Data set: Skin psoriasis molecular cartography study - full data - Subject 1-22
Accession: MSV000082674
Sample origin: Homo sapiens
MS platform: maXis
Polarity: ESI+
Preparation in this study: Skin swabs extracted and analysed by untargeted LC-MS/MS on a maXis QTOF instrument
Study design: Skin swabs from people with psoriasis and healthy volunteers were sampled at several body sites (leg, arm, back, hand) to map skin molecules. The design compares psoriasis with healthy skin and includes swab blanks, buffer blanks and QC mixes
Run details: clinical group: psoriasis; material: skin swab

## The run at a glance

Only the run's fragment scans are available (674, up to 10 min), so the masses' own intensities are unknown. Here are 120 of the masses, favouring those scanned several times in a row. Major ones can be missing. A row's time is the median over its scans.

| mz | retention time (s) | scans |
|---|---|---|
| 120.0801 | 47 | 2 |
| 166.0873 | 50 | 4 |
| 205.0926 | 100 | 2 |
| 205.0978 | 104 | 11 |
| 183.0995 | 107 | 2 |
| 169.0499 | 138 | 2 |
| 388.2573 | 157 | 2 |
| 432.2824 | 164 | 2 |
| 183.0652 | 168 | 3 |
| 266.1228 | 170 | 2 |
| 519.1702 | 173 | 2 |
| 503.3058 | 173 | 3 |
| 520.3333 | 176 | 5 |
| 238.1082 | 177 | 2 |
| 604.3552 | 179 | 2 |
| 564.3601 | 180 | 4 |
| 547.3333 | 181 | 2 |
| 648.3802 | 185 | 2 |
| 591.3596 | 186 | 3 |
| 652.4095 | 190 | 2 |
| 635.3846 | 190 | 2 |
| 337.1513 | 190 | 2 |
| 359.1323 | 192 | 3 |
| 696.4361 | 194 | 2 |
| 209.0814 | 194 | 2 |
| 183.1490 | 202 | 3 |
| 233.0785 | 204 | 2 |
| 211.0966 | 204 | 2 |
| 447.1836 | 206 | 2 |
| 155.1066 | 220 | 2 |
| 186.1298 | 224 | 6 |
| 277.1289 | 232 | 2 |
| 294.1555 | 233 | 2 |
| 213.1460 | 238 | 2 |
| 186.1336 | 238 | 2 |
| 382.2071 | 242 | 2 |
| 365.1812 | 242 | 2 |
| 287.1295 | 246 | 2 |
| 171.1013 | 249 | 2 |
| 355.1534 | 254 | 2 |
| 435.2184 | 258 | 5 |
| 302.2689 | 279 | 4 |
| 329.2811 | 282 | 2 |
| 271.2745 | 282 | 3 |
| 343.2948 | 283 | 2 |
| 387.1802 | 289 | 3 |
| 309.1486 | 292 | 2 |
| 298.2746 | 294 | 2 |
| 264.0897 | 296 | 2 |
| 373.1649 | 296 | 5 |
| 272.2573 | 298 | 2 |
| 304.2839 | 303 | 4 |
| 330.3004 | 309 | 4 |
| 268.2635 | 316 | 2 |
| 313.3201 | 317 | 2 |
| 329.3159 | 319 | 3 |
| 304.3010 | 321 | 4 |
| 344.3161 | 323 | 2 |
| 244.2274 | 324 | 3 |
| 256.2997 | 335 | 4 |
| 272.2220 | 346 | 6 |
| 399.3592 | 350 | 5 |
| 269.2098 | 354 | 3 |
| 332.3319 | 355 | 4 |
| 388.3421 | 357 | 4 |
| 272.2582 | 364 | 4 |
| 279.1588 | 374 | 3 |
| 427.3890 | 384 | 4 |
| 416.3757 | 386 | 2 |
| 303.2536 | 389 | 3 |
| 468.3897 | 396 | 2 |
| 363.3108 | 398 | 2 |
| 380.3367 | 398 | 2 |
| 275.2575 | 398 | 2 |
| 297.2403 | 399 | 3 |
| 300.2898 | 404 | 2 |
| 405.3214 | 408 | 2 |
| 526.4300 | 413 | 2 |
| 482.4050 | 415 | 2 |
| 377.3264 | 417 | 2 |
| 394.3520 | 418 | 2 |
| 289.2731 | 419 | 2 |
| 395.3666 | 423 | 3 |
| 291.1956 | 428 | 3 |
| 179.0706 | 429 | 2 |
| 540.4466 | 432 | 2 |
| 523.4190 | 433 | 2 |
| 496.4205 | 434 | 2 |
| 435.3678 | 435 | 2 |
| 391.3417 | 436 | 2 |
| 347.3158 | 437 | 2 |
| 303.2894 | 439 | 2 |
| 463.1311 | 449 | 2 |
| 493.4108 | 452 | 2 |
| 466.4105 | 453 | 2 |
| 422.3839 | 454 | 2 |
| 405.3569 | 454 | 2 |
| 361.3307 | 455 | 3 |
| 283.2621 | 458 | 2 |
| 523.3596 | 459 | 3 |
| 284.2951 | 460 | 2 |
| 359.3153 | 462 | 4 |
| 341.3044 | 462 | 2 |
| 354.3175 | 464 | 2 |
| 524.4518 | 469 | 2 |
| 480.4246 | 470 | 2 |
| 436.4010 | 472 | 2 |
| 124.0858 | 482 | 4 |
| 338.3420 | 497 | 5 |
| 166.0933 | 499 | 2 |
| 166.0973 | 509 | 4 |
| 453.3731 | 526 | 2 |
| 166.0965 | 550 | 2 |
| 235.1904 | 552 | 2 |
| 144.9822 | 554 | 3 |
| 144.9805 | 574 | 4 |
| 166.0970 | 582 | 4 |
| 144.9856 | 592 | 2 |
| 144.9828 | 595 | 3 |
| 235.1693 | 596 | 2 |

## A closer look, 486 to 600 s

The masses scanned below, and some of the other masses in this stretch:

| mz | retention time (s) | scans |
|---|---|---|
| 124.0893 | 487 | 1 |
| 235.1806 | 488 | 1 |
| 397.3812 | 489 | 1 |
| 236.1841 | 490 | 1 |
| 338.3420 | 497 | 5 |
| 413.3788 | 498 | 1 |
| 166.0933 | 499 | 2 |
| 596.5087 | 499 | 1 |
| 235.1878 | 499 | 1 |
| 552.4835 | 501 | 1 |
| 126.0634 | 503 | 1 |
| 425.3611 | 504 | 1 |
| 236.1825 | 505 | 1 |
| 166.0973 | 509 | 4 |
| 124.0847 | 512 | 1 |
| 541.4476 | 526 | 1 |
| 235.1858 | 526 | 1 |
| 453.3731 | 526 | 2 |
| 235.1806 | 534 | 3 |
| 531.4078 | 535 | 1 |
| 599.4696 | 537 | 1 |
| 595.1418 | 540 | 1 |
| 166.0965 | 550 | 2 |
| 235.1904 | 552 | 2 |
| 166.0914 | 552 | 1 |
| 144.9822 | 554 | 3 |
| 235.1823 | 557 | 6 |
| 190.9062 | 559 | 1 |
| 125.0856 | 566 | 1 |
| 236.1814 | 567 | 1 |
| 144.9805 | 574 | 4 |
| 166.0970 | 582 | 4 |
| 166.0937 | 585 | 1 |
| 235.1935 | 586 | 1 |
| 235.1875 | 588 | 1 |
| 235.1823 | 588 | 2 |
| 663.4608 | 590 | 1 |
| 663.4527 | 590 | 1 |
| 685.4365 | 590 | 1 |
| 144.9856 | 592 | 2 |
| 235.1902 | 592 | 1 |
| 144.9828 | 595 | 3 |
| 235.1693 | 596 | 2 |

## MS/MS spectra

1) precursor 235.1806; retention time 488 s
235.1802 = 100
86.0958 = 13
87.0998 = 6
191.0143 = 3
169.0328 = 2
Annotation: Ion C14H23N2O+, likely [M+H]+ of C14H22N2O; structure open.
Annotated peaks:
- 235.1802 = C14H23N2O+ precursor
- 86.0958 = C5H12N+

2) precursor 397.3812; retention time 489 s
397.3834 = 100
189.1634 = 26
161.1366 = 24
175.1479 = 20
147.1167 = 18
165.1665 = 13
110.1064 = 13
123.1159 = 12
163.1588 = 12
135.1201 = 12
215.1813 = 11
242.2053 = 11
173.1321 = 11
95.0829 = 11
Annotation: Best ion formula, uncertain: C29H49+.

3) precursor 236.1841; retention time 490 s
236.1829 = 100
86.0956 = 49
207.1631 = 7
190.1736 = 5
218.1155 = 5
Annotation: Ion C14H23N2O+, likely [M+H]+ of C14H22N2O; structure open. What was isolated is the M+1 isotope of that ion.

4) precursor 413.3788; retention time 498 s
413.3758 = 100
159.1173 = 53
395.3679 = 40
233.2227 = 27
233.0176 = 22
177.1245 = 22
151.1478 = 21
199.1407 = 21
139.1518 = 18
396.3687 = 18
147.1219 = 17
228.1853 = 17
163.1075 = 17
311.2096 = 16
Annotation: Ion C29H49O+, likely [M+H]+ of C29H48O; structure open.

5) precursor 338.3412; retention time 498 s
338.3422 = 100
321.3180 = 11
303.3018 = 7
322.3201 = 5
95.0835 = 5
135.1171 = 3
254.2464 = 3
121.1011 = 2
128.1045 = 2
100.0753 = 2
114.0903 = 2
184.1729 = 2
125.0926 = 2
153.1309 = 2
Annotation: Ion formula C22H44NO+; adduct and structure open. This scan alone may not settle the call.

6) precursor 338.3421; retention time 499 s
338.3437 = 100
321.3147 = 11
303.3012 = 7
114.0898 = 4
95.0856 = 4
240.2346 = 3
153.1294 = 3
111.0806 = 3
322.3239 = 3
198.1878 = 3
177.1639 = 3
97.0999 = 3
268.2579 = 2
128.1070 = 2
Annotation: Likely the lipid FA 22:1 amide (C22H43NO, [M+H]+).

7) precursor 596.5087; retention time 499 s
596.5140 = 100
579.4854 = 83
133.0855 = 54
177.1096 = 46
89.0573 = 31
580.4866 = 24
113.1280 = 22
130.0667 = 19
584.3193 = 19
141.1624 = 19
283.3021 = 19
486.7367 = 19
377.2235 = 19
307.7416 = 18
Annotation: Ion C32H70NO8+, likely [M+NH4]+ of C32H66O8; structure open.

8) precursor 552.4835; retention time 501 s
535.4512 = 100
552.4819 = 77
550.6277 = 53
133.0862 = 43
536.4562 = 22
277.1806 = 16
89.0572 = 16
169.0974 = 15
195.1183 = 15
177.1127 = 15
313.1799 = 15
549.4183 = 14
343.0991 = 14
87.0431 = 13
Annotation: Best ion formula, uncertain: C30H66NO7+. This scan alone may not settle the call.

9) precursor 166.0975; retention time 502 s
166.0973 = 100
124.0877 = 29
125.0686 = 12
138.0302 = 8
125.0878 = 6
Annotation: Best ion formula, uncertain: C8H12N3O+.
Annotated peaks:
- 166.0973 = C8H12N3O+ precursor
- 124.0877 = C6H10N3+

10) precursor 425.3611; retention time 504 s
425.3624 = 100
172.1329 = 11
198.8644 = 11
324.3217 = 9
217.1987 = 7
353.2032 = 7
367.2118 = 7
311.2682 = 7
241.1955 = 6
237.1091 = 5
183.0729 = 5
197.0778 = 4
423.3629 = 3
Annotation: Best ion formula, uncertain: C24H50NaO4+. Another ion of the same compound would help confirm this.

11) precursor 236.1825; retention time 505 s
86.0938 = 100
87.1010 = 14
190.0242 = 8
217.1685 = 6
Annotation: Best ion formula, uncertain: C14H23N2O+. What was isolated is the M+1 isotope of that ion.

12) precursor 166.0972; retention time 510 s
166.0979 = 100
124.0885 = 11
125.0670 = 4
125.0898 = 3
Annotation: Best ion formula, uncertain: C8H12N3O+. This scan alone may not settle the call.

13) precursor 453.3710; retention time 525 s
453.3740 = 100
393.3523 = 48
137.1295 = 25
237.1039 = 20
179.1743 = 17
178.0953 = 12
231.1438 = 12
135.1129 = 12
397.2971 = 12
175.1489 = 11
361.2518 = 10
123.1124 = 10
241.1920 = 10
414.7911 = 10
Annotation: Best ion formula, uncertain: C31H49O2+.

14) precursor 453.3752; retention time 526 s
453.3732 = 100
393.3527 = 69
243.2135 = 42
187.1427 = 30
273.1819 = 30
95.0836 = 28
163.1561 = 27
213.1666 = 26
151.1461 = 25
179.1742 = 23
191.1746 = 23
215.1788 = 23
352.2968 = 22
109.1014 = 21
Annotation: Ion formula C31H49O2+; adduct and structure open. This scan alone may not settle the call. Much of the strong signal is not assigned to this ion.

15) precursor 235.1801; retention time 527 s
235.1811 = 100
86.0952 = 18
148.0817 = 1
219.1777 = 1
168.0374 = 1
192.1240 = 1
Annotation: Ion C14H23N2O+, likely [M+H]+ of C14H22N2O; structure open.
Annotated peaks:
- 235.1811 = C14H23N2O+ precursor
- 86.0952 = C5H12N+

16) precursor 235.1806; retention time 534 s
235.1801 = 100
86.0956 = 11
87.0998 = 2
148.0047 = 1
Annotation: Ion C14H23N2O+, likely [M+H]+ of C14H22N2O; structure open.
Annotated peaks:
- 235.1801 = C14H23N2O+ precursor
- 86.0956 = C5H12N+

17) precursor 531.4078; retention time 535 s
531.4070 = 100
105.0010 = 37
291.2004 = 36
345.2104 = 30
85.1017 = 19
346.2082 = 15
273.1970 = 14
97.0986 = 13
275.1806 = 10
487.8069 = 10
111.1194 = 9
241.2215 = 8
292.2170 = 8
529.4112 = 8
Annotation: Tentatively CCCCCCCCCCCCOC(=O)CCSCCC(=O)OCCCCCCC(O)CCCCC or a related isomer (C30H58O5S, [M+H]+).

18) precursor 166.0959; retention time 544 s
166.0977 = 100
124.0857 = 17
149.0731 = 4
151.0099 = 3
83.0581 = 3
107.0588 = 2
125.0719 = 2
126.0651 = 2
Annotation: Best ion formula, uncertain: C8H12N3O+. This scan alone may not settle the call.
Annotated peaks:
- 166.0977 = C8H12N3O+ precursor
- 126.0651 = C5H8N3O+
- 125.0719 = C6H9N2O+
- 124.0857 = C6H10N3+

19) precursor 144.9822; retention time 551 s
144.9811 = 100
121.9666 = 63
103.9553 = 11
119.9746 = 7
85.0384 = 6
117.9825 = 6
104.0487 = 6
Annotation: Likely inorganic or metal-containing ion.

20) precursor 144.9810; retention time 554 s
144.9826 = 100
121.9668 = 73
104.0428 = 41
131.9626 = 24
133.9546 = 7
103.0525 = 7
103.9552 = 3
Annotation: Best ion formula, uncertain: C2H7ClO3P+. This scan alone may not settle the call. Much of the strong signal is not assigned to this ion.

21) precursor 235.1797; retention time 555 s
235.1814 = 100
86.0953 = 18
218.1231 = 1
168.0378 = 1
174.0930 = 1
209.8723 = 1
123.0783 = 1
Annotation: Ion C14H23N2O+, likely [M+H]+ of C14H22N2O; structure open.
Annotated peaks:
- 235.1814 = C14H23N2O+ precursor
- 86.0953 = C5H12N+

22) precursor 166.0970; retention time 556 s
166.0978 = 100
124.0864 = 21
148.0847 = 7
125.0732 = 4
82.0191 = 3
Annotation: Ion C8H12N3O+, likely [M+H]+ of C8H11N3O; structure open.
Annotated peaks:
- 166.0978 = C8H12N3O+ precursor
- 124.0864 = C6H10N3+
Candidates for C8H11N3O [M+H]+, with the chance of each:
- CC(=O)Nc1ccc(C)c(N)n1 (in silico): 0.07
- CC(=O)Nc1nc(N)ccc1C (in silico): 0.03
- CC(=O)Nc1c(N)cccc1N (in silico): 0.03
- not listed: 0.87

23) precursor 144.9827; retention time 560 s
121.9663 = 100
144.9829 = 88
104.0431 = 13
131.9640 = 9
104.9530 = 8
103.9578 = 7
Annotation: Best ion formula, uncertain: C5H2N2NaS+. Much of the strong signal is not assigned to this ion.

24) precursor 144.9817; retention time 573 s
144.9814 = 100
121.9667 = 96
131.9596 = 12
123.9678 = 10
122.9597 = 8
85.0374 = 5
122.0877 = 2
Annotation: Likely inorganic or metal-containing ion.

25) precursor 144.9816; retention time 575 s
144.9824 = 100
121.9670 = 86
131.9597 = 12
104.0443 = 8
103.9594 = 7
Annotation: Likely inorganic or metal-containing ion.

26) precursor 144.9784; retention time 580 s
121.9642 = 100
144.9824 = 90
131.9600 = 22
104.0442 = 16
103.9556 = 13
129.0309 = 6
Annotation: Likely inorganic or metal-containing ion. This scan alone may not settle the call.

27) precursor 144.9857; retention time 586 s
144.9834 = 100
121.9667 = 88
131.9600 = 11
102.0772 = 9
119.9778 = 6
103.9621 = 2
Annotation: Likely inorganic or metal-containing ion. This scan alone may not settle the call.

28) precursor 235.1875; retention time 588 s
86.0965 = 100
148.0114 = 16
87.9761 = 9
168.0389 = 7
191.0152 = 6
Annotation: By mass alone: 86.0965 C5H12N+. Possible markers: 86.0965 (leucine or isoleucine immonium). No confident formula. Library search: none.

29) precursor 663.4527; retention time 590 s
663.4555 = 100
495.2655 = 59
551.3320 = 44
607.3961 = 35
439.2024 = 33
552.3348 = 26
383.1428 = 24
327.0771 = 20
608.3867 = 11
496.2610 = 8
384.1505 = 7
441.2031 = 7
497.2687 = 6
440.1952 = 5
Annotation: [M+H]+ of C42H63O4P, probably Tris(2,4-di-tert-butylphenyl)phosphate, CC(C)(C)c1ccc(OP(=O)(Oc2ccc(C(C)(C)C)cc2C(C)(C)C)Oc2ccc(C(C)(C)C)cc2C(C)(C)C)c(C(C)(C)C)c1.
Annotated peaks:
- 663.4555 = C42H64O4P+ precursor
- 552.3348 = C34H49O4P+•
- 551.3320 = C34H48O4P+
- 495.2655 = C30H40O4P+
- 439.2024 = C26H32O4P+
- 384.1505 = C22H25O4P+•
- 383.1428 = C22H24O4P+
- 327.0771 = C18H16O4P+
Candidates for C42H63O4P [M+H]+, with the chance of each:
- Tris(2,4-di-tert-butylphenyl)phosphate, CC(C)(C)c1ccc(OP(=O)(Oc2ccc(C(C)(C)C)cc2C(C)(C)C)Oc2ccc(C(C)(C)C)cc2C(C)(C)C)c(C(C)(C)C)c1: 0.81
- not listed: 0.19

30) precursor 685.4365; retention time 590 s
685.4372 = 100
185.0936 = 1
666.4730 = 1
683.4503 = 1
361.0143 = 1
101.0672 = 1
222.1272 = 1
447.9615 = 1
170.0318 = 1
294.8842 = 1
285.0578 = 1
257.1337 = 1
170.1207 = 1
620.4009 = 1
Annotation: Comes out with scan 29, and the two masses fit one molecule, C42H63O4P, as [M+H]+ there and [M+Na]+ here. So this ion is probably C42H63NaO4P+.

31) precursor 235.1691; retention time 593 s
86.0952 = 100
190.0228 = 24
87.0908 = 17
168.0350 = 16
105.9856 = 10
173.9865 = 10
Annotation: By mass alone: 87.0908 C4H11N2+, 86.0952 C5H12N+. Possible markers: 86.0952 (leucine or isoleucine immonium). No confident formula. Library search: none.

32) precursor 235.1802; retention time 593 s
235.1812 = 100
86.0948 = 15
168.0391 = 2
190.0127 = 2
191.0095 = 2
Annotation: Best ion formula, uncertain: C14H23N2O+. This scan alone may not settle the call.

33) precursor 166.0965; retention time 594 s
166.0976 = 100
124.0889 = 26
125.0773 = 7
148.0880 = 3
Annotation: Ion C8H12N3O+, likely [M+H]+ of C8H11N3O; structure open.

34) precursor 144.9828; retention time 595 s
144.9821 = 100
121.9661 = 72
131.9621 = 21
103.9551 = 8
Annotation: Likely inorganic or metal-containing ion.

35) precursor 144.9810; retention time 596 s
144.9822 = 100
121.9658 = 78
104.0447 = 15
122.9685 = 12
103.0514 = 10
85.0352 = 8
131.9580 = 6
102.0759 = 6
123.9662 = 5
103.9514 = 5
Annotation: Best ion formula, uncertain: C2H7ClO3P+. This scan alone may not settle the call. Much of the strong signal is not assigned to this ion.

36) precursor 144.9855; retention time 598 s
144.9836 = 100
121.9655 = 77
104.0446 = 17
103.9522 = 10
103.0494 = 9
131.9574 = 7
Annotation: Best ion formula, uncertain: C5H2N2NaS+.

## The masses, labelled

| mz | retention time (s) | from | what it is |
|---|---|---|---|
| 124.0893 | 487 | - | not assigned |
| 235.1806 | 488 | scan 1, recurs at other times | probably C14H22N2O [M+H]+ (perhaps background, or a peak's tail) |
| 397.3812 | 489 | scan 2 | tentatively C29H49+ |
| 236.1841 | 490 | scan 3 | perhaps an isotope peak of C14H23N2O+ |
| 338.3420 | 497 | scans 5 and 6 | likely FA 22:1 amide, C22H43NO [M+H]+, usually a lab contaminant |
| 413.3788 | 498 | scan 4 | probably C29H48O [M+H]+ |
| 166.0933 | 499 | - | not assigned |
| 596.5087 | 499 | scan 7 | probably C32H66O8 [M+NH4]+ |
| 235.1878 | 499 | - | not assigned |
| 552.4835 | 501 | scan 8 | tentatively C30H66NO7+ |
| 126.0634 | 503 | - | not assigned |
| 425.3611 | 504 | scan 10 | tentatively C24H50NaO4+ |
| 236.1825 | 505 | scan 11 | perhaps an isotope peak of C14H23N2O+ |
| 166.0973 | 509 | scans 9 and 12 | tentatively C8H12N3O+ |
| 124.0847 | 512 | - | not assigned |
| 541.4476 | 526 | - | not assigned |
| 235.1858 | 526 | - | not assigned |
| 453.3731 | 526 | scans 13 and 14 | tentatively C31H49O2+ |
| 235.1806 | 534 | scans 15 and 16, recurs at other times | probably C14H22N2O [M+H]+ (perhaps background, or a peak's tail) |
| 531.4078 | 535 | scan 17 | tentatively CCCCCCCCCCCCOC(=O)CCSCCC(=O)OCCCCCCC(O)CCCCC or an isomer, C30H58O5S [M+H]+, usually a lab contaminant |
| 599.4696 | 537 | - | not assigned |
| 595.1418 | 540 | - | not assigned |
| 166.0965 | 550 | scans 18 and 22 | probably C8H11N3O [M+H]+ |
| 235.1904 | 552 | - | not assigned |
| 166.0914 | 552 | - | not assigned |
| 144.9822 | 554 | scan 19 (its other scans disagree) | probably an inorganic or metal-containing ion |
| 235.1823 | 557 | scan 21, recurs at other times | probably C14H22N2O [M+H]+ (perhaps background, or a peak's tail) |
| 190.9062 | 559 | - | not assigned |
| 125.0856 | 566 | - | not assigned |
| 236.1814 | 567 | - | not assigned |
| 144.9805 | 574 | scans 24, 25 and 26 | probably an inorganic or metal-containing ion |
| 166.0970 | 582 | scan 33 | probably C8H11N3O [M+H]+ |
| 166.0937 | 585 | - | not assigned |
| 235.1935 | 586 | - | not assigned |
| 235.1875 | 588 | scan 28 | not assigned |
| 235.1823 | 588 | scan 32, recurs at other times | tentatively C14H23N2O+ (perhaps background, or a peak's tail) |
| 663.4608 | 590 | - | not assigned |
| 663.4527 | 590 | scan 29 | likely Tris(2,4-di-tert-butylphenyl)phosphate, C42H63O4P [M+H]+, usually a lab contaminant |
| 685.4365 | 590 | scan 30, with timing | probably [M+Na]+ of the molecule that gives 663.4527 (likely Tris(2,4-di-tert-butylphenyl)phosphate), usually a lab contaminant |
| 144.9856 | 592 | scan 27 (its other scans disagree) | probably an inorganic or metal-containing ion |
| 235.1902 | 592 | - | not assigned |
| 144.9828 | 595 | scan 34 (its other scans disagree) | probably an inorganic or metal-containing ion |
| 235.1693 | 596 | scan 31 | not assigned |

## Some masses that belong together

- At 590 s, 2 masses probably come from one molecule, likely Tris(2,4-di-tert-butylphenyl)phosphate (C42H63O4P), usually a lab contaminant: 663.4527 [M+H]+ and 685.4365 [M+Na]+.